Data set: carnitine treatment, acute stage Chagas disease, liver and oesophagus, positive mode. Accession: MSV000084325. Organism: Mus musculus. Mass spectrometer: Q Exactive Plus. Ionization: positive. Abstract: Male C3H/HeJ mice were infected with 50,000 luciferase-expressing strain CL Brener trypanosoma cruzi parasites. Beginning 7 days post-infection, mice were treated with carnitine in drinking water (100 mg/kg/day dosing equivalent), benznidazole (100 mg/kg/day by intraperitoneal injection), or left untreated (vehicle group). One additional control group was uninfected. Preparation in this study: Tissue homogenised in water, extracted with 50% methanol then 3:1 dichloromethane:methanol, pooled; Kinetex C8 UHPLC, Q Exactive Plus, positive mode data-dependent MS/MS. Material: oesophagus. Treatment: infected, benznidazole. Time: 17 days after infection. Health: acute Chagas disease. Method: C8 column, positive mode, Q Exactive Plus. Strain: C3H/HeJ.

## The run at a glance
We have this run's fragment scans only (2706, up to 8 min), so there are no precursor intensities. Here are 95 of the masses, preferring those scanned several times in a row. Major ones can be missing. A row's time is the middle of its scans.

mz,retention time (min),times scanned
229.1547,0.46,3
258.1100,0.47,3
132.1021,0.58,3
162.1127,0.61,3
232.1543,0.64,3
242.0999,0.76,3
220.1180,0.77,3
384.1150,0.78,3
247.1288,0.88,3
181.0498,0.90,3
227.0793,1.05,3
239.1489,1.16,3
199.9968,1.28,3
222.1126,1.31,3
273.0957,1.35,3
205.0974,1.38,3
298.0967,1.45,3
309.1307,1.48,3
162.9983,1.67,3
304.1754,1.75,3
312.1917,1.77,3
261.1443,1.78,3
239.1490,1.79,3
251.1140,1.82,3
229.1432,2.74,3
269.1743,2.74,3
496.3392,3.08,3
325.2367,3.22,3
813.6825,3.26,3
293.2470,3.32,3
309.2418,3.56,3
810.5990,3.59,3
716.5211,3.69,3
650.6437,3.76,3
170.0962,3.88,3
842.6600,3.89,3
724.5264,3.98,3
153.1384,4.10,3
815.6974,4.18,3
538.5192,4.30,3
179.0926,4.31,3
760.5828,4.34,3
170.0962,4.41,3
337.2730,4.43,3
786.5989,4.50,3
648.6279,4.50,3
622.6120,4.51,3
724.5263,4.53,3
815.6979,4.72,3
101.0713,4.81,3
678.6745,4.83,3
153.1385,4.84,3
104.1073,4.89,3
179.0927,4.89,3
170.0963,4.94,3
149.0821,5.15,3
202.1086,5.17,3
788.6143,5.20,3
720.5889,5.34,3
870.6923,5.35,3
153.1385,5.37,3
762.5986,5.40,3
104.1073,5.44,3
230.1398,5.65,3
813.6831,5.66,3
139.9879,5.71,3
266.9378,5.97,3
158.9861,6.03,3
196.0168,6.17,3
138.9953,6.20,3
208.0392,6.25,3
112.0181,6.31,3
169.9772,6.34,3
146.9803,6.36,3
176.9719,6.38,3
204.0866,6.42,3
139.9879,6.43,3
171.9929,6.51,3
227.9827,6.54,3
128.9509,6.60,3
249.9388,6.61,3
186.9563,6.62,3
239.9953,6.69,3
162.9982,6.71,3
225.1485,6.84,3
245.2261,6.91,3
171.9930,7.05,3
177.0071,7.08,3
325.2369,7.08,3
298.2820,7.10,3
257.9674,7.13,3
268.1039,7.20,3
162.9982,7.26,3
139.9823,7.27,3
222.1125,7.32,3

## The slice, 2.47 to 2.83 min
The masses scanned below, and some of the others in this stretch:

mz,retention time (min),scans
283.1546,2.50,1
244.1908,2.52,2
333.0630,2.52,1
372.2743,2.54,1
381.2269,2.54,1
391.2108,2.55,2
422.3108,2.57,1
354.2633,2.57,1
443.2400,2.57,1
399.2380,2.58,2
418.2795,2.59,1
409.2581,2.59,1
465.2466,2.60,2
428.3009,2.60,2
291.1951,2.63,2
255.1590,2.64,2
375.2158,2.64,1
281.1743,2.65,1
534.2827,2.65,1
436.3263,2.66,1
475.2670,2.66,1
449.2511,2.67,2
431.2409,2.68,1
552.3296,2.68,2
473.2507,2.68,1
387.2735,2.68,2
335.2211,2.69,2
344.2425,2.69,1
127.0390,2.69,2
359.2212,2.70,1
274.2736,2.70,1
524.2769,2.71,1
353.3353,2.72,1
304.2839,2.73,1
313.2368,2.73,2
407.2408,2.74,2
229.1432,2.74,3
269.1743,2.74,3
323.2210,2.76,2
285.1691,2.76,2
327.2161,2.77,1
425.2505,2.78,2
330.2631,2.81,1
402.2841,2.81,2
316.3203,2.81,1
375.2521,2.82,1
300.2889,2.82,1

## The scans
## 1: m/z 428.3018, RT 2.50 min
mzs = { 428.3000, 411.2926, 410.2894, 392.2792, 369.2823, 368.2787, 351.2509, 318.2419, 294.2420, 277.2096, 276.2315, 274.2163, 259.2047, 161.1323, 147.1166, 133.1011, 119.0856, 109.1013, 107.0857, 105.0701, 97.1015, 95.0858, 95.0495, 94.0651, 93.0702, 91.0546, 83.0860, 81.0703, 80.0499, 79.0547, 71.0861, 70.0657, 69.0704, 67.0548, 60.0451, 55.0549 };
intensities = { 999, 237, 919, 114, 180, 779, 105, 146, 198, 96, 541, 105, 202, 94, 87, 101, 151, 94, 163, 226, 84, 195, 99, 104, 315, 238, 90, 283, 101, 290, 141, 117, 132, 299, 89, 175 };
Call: Composition C23H42NO6+; not identified further. Confidence 0.99.
Assigned peaks:
- 55.0549: C4H7+
- 60.0451: C2H6NO+
- 67.0548: C5H7+
- 69.0704: C5H9+
- 70.0657: C4H8N+
- 71.0861: C5H11+
- 79.0547: C6H7+
- 80.0499: C5H6N+
- 81.0703: C6H9+
- 83.0860: C6H11+
- 91.0546: C7H7+
- 93.0702: C7H9+
- 94.0651: C6H8N+
- 95.0495: C6H7O+
- 95.0858: C7H11+
- 97.1015: C7H13+
- 105.0701: C8H9+
- 107.0857: C8H11+
- 109.1013: C8H13+
- 119.0856: C9H11+
- 133.1011: C10H13+
- 147.1166: C11H15+
- 161.1323: C12H17+
- 392.2792: C23H38NO4+
- 410.2894: C23H40NO5+
- 428.3000: precursor

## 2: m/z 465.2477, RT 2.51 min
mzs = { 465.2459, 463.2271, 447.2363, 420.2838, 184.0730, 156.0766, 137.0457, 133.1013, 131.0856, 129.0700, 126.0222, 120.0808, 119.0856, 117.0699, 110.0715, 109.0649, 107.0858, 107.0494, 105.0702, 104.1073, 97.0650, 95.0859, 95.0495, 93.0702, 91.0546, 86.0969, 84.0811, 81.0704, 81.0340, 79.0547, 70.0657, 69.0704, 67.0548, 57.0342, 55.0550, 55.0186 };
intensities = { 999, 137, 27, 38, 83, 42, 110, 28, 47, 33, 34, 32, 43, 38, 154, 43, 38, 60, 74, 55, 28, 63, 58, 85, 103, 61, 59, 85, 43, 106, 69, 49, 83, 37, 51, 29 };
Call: Small ions: 156.0766 C6H10N3O2+, 133.1013 C10H13+, 131.0856 C10H11+, 129.0700 C10H9+, 120.0808 C8H10N+, 119.0856 C9H11+, 117.0699 C9H9+, 110.0715 C5H8N3+, 109.0649 C7H9O+, 107.0858 C8H11+, 107.0494 C7H7O+, 105.0702 C8H9+, 104.1073 C5H14NO+, 97.0650 C6H9O+, 95.0859 C7H11+, 95.0495 C6H7O+, 93.0702 C7H9+, 91.0546 C7H7+, 86.0969 C5H12N+, 84.0811 C5H10N+, 81.0704 C6H9+, 81.0340 C5H5O+, 79.0547 C6H7+, 70.0657 C4H8N+, 69.0704 C5H9+, 67.0548 C5H7+, 57.0342 C3H5O+, 55.0550 C4H7+, 55.0186 C3H3O+. Formula: undetermined. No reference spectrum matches.

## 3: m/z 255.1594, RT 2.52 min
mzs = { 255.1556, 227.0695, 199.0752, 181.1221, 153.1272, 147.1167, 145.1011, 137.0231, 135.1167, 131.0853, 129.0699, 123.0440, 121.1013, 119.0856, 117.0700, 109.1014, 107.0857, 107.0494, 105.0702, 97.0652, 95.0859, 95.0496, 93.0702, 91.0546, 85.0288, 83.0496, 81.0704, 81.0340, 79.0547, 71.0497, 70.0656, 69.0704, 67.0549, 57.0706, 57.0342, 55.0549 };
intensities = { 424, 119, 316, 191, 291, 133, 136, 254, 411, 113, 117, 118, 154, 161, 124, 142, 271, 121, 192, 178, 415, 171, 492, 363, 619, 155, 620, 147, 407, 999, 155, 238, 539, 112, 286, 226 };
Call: Mass differences fit C6H10O4 to 109.1014. Small ions: 147.1167 C11H15+, 135.1167 C10H15+, 123.0440 C7H7O2+, 121.1013 C9H13+, 119.0856 C9H11+, 109.1014 C8H13+, 107.0857 C8H11+, 107.0494 C7H7O+, 105.0702 C8H9+, 97.0652 C6H9O+, 95.0859 C7H11+, 95.0496 C6H7O+, 93.0702 C7H9+, 91.0546 C7H7+, 85.0288 C4H5O2+, 83.0496 C5H7O+, 81.0704 C6H9+, 81.0340 C5H5O+, 79.0547 C6H7+, 71.0497 C4H7O+, 70.0656 C4H8N+, 69.0704 C5H9+, 67.0549 C5H7+, 57.0706 C4H9+, 57.0342 C3H5O+, 55.0549 C4H7+. Formula: undetermined. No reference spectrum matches.

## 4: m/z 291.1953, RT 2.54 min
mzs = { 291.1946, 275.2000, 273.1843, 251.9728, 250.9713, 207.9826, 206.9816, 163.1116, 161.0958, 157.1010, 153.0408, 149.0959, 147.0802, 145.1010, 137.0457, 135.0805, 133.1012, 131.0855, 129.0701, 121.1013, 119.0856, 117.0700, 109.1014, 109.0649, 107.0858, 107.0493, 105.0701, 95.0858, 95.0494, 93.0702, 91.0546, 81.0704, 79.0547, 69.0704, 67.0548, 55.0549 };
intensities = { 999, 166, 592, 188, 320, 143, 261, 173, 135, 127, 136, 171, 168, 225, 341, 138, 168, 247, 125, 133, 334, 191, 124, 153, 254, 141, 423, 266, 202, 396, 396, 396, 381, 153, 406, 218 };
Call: Composition C18H27O3+; not identified further. Confidence 1.00.
Assigned peaks:
- 55.0549: C4H7+
- 67.0548: C5H7+
- 69.0704: C5H9+
- 79.0547: C6H7+
- 81.0704: C6H9+
- 91.0546: C7H7+
- 93.0702: C7H9+
- 95.0494: C6H7O+
- 95.0858: C7H11+
- 105.0701: C8H9+
- 107.0493: C7H7O+
- 107.0858: C8H11+
- 109.0649: C7H9O+
- 109.1014: C8H13+
- 117.0700: C9H9+
- 119.0856: C9H11+
- 121.1013: C9H13+
- 129.0701: C10H9+
- 131.0855: C10H11+
- 133.1012: C10H13+
- 135.0805: C9H11O+
- 145.1010: C11H13+
- 147.0802: C10H11O+
- 149.0959: C10H13O+
- 157.1010: C12H13+
- 161.0958: C11H13O+
- 163.1116: C11H15O+
- 291.1946: precursor

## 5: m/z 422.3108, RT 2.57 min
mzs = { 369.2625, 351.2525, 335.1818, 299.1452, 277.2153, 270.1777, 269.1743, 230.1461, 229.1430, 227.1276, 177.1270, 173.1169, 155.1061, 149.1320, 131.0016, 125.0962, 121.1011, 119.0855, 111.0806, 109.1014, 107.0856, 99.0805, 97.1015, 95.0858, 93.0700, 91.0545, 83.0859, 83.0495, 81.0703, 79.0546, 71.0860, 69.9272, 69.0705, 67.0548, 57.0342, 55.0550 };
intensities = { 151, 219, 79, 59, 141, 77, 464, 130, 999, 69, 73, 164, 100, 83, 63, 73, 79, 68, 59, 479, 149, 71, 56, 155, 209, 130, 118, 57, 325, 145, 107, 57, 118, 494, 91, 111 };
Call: Probably MG 18:1;O3, C21H40O7, as [M+NH4]+. Confidence 0.71.
Assigned peaks:
- 55.0550: C4H7+
- 57.0342: C3H5O+
- 67.0548: C5H7+
- 69.0705: C5H9+
- 71.0860: C5H11+
- 79.0546: C6H7+
- 81.0703: C6H9+
- 83.0495: C5H7O+
- 83.0859: C6H11+
- 91.0545: C7H7+
- 93.0700: C7H9+
- 95.0858: C7H11+
- 97.1015: C7H13+
- 99.0805: C6H11O+
- 107.0856: C8H11+
- 109.1014: C8H13+
- 111.0806: C7H11O+
- 119.0855: C9H11+
- 121.1011: C9H13+
- 125.0962: C8H13O+
- 149.1320: C11H17+
- 155.1061: C9H15O2+
- 173.1169: C9H17O3+
- 177.1270: C12H17O+
- 227.1276: C12H19O4+
- 229.1430: C12H21O4+
- 351.2525: C21H35O4+

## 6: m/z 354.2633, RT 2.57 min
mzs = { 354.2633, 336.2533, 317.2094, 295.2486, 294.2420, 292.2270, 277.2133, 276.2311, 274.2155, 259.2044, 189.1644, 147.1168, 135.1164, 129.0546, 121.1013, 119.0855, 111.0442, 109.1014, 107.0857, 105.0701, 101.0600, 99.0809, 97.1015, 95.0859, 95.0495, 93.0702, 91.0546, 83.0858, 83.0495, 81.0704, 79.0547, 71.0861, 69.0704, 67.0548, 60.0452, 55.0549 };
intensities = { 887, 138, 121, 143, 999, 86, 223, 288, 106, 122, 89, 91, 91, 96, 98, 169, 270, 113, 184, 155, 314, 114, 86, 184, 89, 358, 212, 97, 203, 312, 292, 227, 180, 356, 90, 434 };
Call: Composition C20H36NO4+; not identified further. Confidence 1.00.
Assigned peaks:
- 55.0549: C4H7+
- 60.0452: C2H6NO+
- 67.0548: C5H7+
- 69.0704: C5H9+
- 71.0861: C5H11+
- 79.0547: C6H7+
- 81.0704: C6H9+
- 83.0495: C5H7O+
- 83.0858: C6H11+
- 91.0546: C7H7+
- 93.0702: C7H9+
- 95.0495: C6H7O+
- 95.0859: C7H11+
- 97.1015: C7H13+
- 99.0809: C6H11O+
- 101.0600: C5H9O2+
- 105.0701: C8H9+
- 107.0857: C8H11+
- 109.1014: C8H13+
- 111.0442: C6H7O2+
- 119.0855: C9H11+
- 121.1013: C9H13+
- 129.0546: C6H9O3+
- 135.1164: C10H15+
- 147.1168: C11H15+
- 189.1644: C14H21+
- 292.2270: C18H30NO2+
- 336.2533: C20H34NO3+
- 354.2633: precursor

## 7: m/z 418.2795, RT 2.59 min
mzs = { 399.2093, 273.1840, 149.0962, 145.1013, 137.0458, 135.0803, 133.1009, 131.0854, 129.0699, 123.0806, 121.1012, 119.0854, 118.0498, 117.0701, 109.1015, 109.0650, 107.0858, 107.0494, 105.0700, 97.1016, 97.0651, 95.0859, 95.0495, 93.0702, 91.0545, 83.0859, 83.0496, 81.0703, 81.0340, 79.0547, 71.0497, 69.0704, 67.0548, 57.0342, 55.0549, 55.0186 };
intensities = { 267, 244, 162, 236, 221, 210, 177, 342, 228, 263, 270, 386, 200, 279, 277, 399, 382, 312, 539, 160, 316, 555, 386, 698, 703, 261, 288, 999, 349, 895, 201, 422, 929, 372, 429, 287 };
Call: Composition C21H40NO7+; not identified further. Confidence 0.99.
Assigned peaks:
- 55.0186: C3H3O+
- 55.0549: C4H7+
- 57.0342: C3H5O+
- 67.0548: C5H7+
- 69.0704: C5H9+
- 71.0497: C4H7O+
- 79.0547: C6H7+
- 81.0340: C5H5O+
- 81.0703: C6H9+
- 83.0496: C5H7O+
- 83.0859: C6H11+
- 91.0545: C7H7+
- 93.0702: C7H9+
- 95.0495: C6H7O+
- 95.0859: C7H11+
- 97.0651: C6H9O+
- 97.1016: C7H13+
- 105.0700: C8H9+
- 107.0494: C7H7O+
- 107.0858: C8H11+
- 109.0650: C7H9O+
- 109.1015: C8H13+
- 117.0701: C9H9+
- 119.0854: C9H11+
- 121.1012: C9H13+
- 123.0806: C8H11O+
- 129.0699: C10H9+
- 131.0854: C10H11+
- 133.1009: C10H13+
- 135.0803: C9H11O+
- 145.1013: C11H13+
- 149.0962: C10H13O+

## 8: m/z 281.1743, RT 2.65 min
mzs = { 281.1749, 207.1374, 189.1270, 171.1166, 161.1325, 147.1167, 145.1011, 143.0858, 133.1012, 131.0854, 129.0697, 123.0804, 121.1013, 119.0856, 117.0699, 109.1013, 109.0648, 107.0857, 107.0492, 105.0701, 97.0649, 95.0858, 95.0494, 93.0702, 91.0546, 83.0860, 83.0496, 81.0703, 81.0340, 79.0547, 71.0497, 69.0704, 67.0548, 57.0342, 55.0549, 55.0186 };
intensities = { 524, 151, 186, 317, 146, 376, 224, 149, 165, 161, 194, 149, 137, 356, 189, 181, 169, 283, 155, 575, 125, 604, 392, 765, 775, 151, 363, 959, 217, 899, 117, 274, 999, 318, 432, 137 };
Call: Composition C16H25O4+; not identified further. Confidence 1.00.
Assigned peaks:
- 55.0186: C3H3O+
- 55.0549: C4H7+
- 57.0342: C3H5O+
- 67.0548: C5H7+
- 69.0704: C5H9+
- 71.0497: C4H7O+
- 79.0547: C6H7+
- 81.0340: C5H5O+
- 81.0703: C6H9+
- 83.0496: C5H7O+
- 83.0860: C6H11+
- 91.0546: C7H7+
- 93.0702: C7H9+
- 95.0494: C6H7O+
- 95.0858: C7H11+
- 97.0649: C6H9O+
- 105.0701: C8H9+
- 107.0492: C7H7O+
- 107.0857: C8H11+
- 109.0648: C7H9O+
- 109.1013: C8H13+
- 117.0699: C9H9+
- 119.0856: C9H11+
- 121.1013: C9H13+
- 123.0804: C8H11O+
- 129.0697: C10H9+
- 131.0854: C10H11+
- 133.1012: C10H13+
- 143.0858: C11H11+
- 145.1011: C11H13+
- 147.1167: C11H15+
- 161.1325: C12H17+
- 171.1166: C13H15+
- 189.1270: C13H17O+
- 207.1374: C13H19O2+
- 281.1749: precursor

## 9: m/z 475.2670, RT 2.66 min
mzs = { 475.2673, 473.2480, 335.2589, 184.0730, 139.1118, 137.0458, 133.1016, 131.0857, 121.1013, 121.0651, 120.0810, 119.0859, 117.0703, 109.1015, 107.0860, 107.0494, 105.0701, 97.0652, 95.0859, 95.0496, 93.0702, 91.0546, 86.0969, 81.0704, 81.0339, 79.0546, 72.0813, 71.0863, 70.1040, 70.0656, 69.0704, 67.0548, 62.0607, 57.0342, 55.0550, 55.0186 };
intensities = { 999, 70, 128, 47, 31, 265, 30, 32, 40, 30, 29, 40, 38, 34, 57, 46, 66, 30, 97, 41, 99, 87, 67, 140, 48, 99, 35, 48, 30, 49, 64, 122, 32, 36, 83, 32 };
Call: Small ions: 139.1118 C9H15O+, 133.1016 C10H13+, 131.0857 C10H11+, 121.1013 C9H13+, 121.0651 C8H9O+, 120.0810 C8H10N+, 119.0859 C9H11+, 117.0703 C9H9+, 109.1015 C8H13+, 107.0860 C8H11+, 107.0494 C7H7O+, 105.0701 C8H9+, 97.0652 C6H9O+, 95.0859 C7H11+, 95.0496 C6H7O+, 93.0702 C7H9+, 91.0546 C7H7+, 86.0969 C5H12N+, 81.0704 C6H9+, 81.0339 C5H5O+, 79.0546 C6H7+, 72.0813 C4H10N+, 71.0863 C5H11+, 70.0656 C4H8N+, 69.0704 C5H9+, 67.0548 C5H7+, 62.0607 C2H8NO+, 57.0342 C3H5O+, 55.0550 C4H7+, 55.0186 C3H3O+. Formula: undetermined. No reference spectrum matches.

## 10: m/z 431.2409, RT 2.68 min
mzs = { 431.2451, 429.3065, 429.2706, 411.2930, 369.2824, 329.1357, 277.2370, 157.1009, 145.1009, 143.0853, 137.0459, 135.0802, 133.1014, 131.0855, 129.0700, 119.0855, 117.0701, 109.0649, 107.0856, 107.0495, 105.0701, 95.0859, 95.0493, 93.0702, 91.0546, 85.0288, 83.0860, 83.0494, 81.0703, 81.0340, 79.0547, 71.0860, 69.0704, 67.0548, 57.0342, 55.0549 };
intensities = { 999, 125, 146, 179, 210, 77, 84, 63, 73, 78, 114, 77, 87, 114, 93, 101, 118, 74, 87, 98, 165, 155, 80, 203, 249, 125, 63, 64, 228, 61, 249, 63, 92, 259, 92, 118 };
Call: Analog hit: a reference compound | CC(=O)OC1C(O)C(C)(O)C(C=CC(=O)O)C2(C)CCCC(C)(C)C12 | [M+Na]+ | delta +54.0470 | +C4H6. Likely C23H36O6, observed as [M+Na]+. The scaffold is a hypothesis.
Assigned peaks:
- 55.0549: C4H7+
- 57.0342: C3H5O+
- 67.0548: C5H7+
- 69.0704: C5H9+
- 79.0547: C6H7+
- 81.0340: C5H5O+
- 81.0703: C6H9+
- 83.0494: C5H7O+
- 83.0860: C6H11+
- 91.0546: C7H7+
- 93.0702: C7H9+
- 95.0493: C6H7O+
- 95.0859: C7H11+
- 105.0701: C8H9+
- 107.0495: C7H7O+
- 107.0856: C8H11+
- 109.0649: C7H9O+
- 117.0701: C9H9+
- 119.0855: C9H11+
- 129.0700: C10H9+
- 131.0855: C10H11+
- 133.1014: C10H13+
- 135.0802: C9H11O+
- 143.0853: C11H11+
- 145.1009: C11H13+
- 157.1009: C12H13+
- 431.2451: precursor

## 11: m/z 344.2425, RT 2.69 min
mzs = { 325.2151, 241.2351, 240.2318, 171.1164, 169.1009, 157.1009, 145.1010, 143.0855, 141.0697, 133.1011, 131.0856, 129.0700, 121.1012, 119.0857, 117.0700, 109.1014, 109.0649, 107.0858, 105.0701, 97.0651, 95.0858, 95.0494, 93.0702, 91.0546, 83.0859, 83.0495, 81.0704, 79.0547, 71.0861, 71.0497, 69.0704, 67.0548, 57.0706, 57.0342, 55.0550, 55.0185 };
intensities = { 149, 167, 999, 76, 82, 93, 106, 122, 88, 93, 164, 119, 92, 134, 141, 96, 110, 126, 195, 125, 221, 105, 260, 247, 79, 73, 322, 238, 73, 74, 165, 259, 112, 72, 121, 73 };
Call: Composition C18H34NO5+; not identified further. Confidence 1.00.
Assigned peaks:
- 55.0185: C3H3O+
- 55.0550: C4H7+
- 57.0342: C3H5O+
- 57.0706: C4H9+
- 67.0548: C5H7+
- 69.0704: C5H9+
- 71.0497: C4H7O+
- 71.0861: C5H11+
- 79.0547: C6H7+
- 81.0704: C6H9+
- 83.0495: C5H7O+
- 83.0859: C6H11+
- 91.0546: C7H7+
- 93.0702: C7H9+
- 95.0494: C6H7O+
- 95.0858: C7H11+
- 97.0651: C6H9O+
- 105.0701: C8H9+
- 107.0858: C8H11+
- 109.0649: C7H9O+
- 109.1014: C8H13+
- 117.0700: C9H9+
- 119.0857: C9H11+
- 121.1012: C9H13+
- 129.0700: C10H9+
- 131.0856: C10H11+
- 133.1011: C10H13+
- 141.0697: C11H9+
- 143.0855: C11H11+
- 145.1010: C11H13+
- 157.1009: C12H13+
- 169.1009: C13H13+
- 171.1164: C13H15+
- 240.2318: C15H30NO+

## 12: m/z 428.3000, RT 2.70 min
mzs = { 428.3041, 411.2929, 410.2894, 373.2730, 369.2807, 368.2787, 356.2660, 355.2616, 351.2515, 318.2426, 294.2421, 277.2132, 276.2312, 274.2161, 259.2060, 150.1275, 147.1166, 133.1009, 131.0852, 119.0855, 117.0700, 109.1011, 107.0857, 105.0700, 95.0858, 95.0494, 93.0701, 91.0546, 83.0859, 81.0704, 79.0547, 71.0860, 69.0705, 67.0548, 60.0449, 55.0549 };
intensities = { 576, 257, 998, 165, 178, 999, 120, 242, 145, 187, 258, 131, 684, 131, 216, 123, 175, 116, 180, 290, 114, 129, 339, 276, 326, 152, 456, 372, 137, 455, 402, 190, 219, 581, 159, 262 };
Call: Composition C23H42NO6+; not identified further. Confidence 0.99.
Assigned peaks:
- 55.0549: C4H7+
- 60.0449: C2H6NO+
- 67.0548: C5H7+
- 69.0705: C5H9+
- 71.0860: C5H11+
- 79.0547: C6H7+
- 81.0704: C6H9+
- 83.0859: C6H11+
- 91.0546: C7H7+
- 93.0701: C7H9+
- 95.0494: C6H7O+
- 95.0858: C7H11+
- 105.0700: C8H9+
- 107.0857: C8H11+
- 109.1011: C8H13+
- 117.0700: C9H9+
- 119.0855: C9H11+
- 131.0852: C10H11+
- 133.1009: C10H13+
- 147.1166: C11H15+
- 150.1275: C10H16N+
- 318.2426: C20H32NO2+
- 410.2894: C23H40NO5+
- 428.3041: precursor

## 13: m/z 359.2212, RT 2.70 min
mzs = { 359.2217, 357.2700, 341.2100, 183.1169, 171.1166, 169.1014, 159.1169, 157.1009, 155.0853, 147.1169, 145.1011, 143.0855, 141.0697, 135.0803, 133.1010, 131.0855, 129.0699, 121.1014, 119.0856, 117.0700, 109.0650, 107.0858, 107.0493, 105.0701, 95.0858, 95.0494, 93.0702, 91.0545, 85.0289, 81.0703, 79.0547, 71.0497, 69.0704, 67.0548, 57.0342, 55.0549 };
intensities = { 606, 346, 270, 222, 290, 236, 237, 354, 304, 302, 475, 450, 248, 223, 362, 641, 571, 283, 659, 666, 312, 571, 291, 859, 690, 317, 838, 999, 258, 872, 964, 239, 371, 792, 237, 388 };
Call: Composition C22H31O4+; not identified further. Confidence 1.00.
Assigned peaks:
- 55.0549: C4H7+
- 57.0342: C3H5O+
- 67.0548: C5H7+
- 69.0704: C5H9+
- 71.0497: C4H7O+
- 79.0547: C6H7+
- 81.0703: C6H9+
- 85.0289: C4H5O2+
- 91.0545: C7H7+
- 93.0702: C7H9+
- 95.0494: C6H7O+
- 95.0858: C7H11+
- 105.0701: C8H9+
- 107.0493: C7H7O+
- 107.0858: C8H11+
- 109.0650: C7H9O+
- 117.0700: C9H9+
- 119.0856: C9H11+
- 121.1014: C9H13+
- 129.0699: C10H9+
- 131.0855: C10H11+
- 133.1010: C10H13+
- 135.0803: C9H11O+
- 141.0697: C11H9+
- 143.0855: C11H11+
- 145.1011: C11H13+
- 147.1169: C11H15+
- 155.0853: C12H11+
- 157.1009: C12H13+
- 159.1169: C12H15+
- 169.1014: C13H13+
- 171.1166: C13H15+
- 183.1169: C14H15+
- 359.2217: precursor

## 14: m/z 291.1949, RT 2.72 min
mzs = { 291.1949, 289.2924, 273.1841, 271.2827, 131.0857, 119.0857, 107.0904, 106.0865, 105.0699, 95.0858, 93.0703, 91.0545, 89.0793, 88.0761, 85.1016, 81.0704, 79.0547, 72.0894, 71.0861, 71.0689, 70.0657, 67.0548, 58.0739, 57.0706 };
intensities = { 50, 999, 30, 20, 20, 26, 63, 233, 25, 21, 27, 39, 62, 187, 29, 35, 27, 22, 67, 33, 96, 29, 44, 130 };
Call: Composition C18H27O3+; not identified further. A better scan would help confirm this. Some main peaks are unassigned, so the spectrum may be mixed.

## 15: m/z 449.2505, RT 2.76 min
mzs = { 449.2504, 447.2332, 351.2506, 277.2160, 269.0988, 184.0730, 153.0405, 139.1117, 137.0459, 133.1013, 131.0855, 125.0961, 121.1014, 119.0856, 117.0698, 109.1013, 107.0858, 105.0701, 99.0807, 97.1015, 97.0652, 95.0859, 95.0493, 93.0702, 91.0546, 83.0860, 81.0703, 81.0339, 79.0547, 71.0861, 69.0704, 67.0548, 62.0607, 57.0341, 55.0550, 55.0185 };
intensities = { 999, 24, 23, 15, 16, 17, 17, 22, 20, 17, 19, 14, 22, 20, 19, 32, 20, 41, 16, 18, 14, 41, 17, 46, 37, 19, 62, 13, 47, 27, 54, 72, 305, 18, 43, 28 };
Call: Small ions: 137.0459 C5H5N4O+, 133.1013 C10H13+, 131.0855 C10H11+, 121.1014 C9H13+, 119.0856 C9H11+, 117.0698 C9H9+, 109.1013 C8H13+, 107.0858 C8H11+, 105.0701 C8H9+, 99.0807 C6H11O+, 97.1015 C7H13+, 95.0859 C7H11+, 95.0493 C6H7O+, 93.0702 C7H9+, 91.0546 C7H7+, 83.0860 C6H11+, 81.0703 C6H9+, 79.0547 C6H7+, 71.0861 C5H11+, 69.0704 C5H9+, 67.0548 C5H7+, 62.0607 C2H8NO+, 57.0341 C3H5O+, 55.0550 C4H7+, 55.0185 C3H3O+. Formula: undetermined. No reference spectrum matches.

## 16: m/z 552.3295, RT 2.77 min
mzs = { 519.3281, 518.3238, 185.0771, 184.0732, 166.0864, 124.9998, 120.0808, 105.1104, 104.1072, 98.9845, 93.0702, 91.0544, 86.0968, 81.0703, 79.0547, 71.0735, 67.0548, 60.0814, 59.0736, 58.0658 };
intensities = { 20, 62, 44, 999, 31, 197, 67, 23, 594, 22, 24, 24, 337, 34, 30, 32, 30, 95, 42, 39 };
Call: Tentatively the lipid LPC 18:2;O2 (C26H50NO9P, [M+H]+). Confidence 0.88.
Assigned peaks:
- 60.0814: C3H10N+
- 86.0968: C5H12N+
- 104.1072: C5H14NO+
- 120.0808: C8H10N+
- 124.9998: C2H6O4P+
- 184.0732: C5H15NO4P+

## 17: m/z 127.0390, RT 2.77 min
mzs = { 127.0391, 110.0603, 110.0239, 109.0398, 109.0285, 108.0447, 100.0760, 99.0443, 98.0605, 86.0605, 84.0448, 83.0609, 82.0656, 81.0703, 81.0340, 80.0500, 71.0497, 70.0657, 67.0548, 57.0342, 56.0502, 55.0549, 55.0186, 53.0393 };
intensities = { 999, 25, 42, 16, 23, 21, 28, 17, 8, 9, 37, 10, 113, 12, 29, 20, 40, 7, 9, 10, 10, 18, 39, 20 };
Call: Best ion formula, uncertain: C6H7O3+.

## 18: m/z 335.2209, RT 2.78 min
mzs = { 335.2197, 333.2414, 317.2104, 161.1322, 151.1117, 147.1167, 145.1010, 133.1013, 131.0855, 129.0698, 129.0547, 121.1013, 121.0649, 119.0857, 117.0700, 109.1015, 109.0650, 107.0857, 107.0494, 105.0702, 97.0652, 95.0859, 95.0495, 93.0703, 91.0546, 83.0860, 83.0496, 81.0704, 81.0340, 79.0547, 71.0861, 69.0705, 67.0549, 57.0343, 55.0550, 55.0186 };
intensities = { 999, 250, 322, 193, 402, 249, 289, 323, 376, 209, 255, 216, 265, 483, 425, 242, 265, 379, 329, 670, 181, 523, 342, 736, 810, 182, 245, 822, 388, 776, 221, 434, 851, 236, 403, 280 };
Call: C20H30O4, [M+H]+: 7-hydroxy-1,4a-dimethyl-9-oxo-7-propan-2-yl-2,3,4,4b,5,6,10,10a-octahydrophenanthrene-1-carboxylic acid or an isomer (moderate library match). C1=C2C(=O)CC3C(C)(C(=O)O)CCCC3(C)C2CCC1(O)C(C)C Alternative with the same formula: 14-deoxyandrographolide (C=C1CCC2C(C)(CO)C(O)CCC2(C)C1CCC1=CCOC1=O). Compound class: Prenol lipids.
Assigned peaks:
- 55.0550: C4H7+
- 67.0549: C5H7+
- 69.0705: C5H9+
- 79.0547: C6H7+
- 81.0704: C6H9+
- 91.0546: C7H7+
- 93.0703: C7H9+
- 95.0495: C6H7O+
- 95.0859: C7H11+
- 97.0652: C6H9O+
- 105.0702: C8H9+
- 107.0494: C7H7O+
- 107.0857: C8H11+
- 109.0650: C7H9O+
- 109.1015: C8H13+
- 117.0700: C9H9+
- 119.0857: C9H11+
- 121.0649: C8H9O+
- 121.1013: C9H13+
- 129.0698: C10H9+
- 131.0855: C10H11+
- 133.1013: C10H13+
- 145.1010: C11H13+
- 147.1167: C11H15+
- 335.2197: precursor

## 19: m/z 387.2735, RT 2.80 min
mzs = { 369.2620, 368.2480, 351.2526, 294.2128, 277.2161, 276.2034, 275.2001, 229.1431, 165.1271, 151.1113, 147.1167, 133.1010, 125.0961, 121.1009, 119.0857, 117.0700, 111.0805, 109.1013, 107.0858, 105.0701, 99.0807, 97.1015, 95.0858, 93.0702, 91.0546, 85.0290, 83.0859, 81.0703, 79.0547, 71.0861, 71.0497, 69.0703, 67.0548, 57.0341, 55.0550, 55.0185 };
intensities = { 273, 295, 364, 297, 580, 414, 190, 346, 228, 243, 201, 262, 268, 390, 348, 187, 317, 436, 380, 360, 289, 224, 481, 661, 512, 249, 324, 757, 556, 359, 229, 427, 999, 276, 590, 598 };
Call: Likely formula C21H38O6 ([M+H]+, ion C21H39O6+). Confidence 0.88.
Assigned peaks:
- 55.0185: C3H3O+
- 55.0550: C4H7+
- 57.0341: C3H5O+
- 67.0548: C5H7+
- 69.0703: C5H9+
- 71.0497: C4H7O+
- 71.0861: C5H11+
- 79.0547: C6H7+
- 81.0703: C6H9+
- 83.0859: C6H11+
- 85.0290: C4H5O2+
- 91.0546: C7H7+
- 93.0702: C7H9+
- 95.0858: C7H11+
- 97.1015: C7H13+
- 99.0807: C6H11O+
- 105.0701: C8H9+
- 107.0858: C8H11+
- 109.1013: C8H13+
- 111.0805: C7H11O+
- 117.0700: C9H9+
- 119.0857: C9H11+
- 121.1009: C9H13+
- 125.0961: C8H13O+
- 133.1010: C10H13+
- 147.1167: C11H15+
- 151.1113: C10H15O+
- 165.1271: C11H17O+
- 229.1431: C12H21O4+
- 275.2001: C18H27O2+
- 277.2161: C18H29O2+
- 351.2526: C21H35O4+

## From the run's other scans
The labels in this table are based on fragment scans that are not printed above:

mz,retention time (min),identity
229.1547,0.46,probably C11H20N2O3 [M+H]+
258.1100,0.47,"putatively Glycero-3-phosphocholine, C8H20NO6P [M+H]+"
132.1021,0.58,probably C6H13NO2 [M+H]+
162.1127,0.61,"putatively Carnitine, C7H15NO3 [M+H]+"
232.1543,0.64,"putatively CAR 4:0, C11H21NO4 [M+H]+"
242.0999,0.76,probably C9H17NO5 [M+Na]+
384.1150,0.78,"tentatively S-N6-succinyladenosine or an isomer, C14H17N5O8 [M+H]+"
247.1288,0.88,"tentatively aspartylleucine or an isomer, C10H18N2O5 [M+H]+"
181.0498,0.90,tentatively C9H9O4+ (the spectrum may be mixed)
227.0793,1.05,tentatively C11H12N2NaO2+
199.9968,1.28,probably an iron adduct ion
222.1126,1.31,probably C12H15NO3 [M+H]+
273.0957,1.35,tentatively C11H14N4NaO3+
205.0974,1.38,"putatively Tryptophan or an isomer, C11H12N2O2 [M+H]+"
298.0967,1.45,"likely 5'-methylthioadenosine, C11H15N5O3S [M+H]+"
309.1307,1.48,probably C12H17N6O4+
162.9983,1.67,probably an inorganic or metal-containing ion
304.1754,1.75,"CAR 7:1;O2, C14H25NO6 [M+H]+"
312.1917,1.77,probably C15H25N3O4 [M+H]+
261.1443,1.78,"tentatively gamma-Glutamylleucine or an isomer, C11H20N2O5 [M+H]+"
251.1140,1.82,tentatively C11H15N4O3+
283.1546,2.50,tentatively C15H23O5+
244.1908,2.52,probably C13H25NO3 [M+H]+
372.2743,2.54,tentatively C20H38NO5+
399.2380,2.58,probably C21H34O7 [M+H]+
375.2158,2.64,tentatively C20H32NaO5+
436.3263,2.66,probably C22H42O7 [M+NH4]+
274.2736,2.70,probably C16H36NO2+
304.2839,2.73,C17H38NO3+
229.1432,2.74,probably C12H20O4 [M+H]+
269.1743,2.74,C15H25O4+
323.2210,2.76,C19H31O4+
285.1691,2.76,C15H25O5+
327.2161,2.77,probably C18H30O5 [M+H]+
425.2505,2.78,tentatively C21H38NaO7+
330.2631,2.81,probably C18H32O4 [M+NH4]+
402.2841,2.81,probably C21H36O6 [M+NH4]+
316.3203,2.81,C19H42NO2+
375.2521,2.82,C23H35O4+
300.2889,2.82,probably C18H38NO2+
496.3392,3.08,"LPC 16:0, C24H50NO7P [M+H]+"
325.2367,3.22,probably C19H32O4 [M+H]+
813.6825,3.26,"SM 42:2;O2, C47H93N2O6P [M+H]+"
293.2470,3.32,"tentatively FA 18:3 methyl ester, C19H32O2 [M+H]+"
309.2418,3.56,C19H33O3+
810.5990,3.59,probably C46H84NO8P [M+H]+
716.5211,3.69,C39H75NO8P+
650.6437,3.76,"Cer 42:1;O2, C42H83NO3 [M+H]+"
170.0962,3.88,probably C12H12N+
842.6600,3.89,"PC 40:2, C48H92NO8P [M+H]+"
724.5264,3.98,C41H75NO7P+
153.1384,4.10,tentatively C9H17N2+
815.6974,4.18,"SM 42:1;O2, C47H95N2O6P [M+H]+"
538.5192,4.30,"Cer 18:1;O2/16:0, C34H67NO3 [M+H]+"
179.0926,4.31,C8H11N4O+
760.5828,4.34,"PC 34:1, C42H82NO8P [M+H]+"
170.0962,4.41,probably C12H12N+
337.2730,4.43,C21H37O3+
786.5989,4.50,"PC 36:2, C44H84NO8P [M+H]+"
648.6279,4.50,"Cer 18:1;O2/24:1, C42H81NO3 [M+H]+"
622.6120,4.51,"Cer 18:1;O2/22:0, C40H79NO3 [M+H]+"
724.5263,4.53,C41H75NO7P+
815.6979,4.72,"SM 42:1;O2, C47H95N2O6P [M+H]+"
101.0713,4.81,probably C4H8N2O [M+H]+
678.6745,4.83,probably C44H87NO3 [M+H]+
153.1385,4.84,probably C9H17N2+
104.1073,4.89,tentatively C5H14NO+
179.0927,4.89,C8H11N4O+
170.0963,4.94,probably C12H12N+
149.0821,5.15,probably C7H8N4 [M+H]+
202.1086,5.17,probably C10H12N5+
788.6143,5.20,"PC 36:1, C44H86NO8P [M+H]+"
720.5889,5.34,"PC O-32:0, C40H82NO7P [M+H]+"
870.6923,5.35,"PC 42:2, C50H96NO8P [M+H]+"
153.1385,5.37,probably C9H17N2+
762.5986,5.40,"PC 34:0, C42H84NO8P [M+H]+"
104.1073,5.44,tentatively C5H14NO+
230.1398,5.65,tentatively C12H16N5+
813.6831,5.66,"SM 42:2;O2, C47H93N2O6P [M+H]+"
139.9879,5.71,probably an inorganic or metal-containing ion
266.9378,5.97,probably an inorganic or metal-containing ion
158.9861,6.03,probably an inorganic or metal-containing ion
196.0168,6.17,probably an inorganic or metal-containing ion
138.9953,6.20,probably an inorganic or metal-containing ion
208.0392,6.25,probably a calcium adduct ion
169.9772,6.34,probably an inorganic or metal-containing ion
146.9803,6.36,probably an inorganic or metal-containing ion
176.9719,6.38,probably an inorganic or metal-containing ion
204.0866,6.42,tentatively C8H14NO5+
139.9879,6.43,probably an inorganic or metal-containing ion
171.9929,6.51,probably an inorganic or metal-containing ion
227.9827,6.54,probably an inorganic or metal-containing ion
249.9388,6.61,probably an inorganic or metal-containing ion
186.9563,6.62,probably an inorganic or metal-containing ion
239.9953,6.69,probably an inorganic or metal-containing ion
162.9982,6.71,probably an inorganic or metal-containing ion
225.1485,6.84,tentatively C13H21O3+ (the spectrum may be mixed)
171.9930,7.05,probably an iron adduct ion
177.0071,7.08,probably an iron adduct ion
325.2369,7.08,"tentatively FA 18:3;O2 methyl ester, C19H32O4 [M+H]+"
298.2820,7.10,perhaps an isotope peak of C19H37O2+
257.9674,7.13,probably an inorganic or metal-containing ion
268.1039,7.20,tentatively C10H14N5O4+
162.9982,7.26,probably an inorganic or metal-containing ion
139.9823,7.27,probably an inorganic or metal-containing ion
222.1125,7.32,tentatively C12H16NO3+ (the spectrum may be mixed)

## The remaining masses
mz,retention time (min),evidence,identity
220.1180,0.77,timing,probably [M+H]+ of the molecule that gives 242.0999 (C9H17NO5)
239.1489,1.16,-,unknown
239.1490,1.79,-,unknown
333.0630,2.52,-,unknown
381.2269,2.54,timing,probably [M+H-H2O]+ of the molecule that gives 399.2380 (C21H34O7)
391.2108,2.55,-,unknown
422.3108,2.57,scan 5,"likely MG 18:1;O3, C21H40O7 [M+NH4]+"
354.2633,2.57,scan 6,C20H36NO4+
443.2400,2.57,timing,probably [M+K]+ of the molecule that gives 422.3108 (likely MG 18:1;O3)
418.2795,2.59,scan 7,C21H40NO7+
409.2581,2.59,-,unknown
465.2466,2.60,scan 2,unknown
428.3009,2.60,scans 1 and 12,C23H42NO6+
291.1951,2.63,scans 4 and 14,C18H27O3+
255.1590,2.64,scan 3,unknown
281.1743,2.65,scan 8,C16H25O4+
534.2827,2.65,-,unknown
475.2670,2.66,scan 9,unknown
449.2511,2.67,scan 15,unknown
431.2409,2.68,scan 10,probably C23H36O6 [M+Na]+
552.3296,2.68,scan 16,"tentatively LPC 18:2;O2, C26H50NO9P [M+H]+"
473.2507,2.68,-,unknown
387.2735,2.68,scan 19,probably C21H38O6 [M+H]+
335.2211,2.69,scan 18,"tentatively 7-hydroxy-1,4a-dimethyl-9-oxo-7-propan-2-yl-2,3,4,4b,5,6,10,10a-octahydrophenanthrene-1-carboxylic acid or an isomer, C20H30O4 [M+H]+"
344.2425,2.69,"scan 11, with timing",probably [M+NH4]+ of the molecule that gives 327.2161 (C18H30O5)
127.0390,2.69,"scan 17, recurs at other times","tentatively C6H7O3+ (perhaps background, or a peak's tail)"
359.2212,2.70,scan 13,C22H31O4+
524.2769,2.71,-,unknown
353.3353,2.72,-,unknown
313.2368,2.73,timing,probably [M+H]+ of the molecule that gives 330.2631 (C18H32O4)
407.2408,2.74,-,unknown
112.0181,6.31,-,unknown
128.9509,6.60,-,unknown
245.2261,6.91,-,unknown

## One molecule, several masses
- At 0.76 min, 2 masses probably come from one molecule, C9H17NO5: 242.0999 [M+Na]+ and 220.1180 [M+H]+.
- At 2.57 min, 2 masses probably come from one molecule, likely MG 18:1;O3 (C21H40O7): 422.3108 [M+NH4]+ and 443.2400 [M+K]+.
- At 2.58 min, 2 masses probably come from one molecule, C21H34O7: 399.2380 [M+H]+ and 381.2269 [M+H-H2O]+.
- At 2.77 min, 2 masses probably come from one molecule, C18H30O5: 327.2161 [M+H]+ and 344.2425 [M+NH4]+.
- At 2.81 min, 2 masses probably come from one molecule, C18H32O4: 330.2631 [M+NH4]+ and 313.2368 [M+H]+.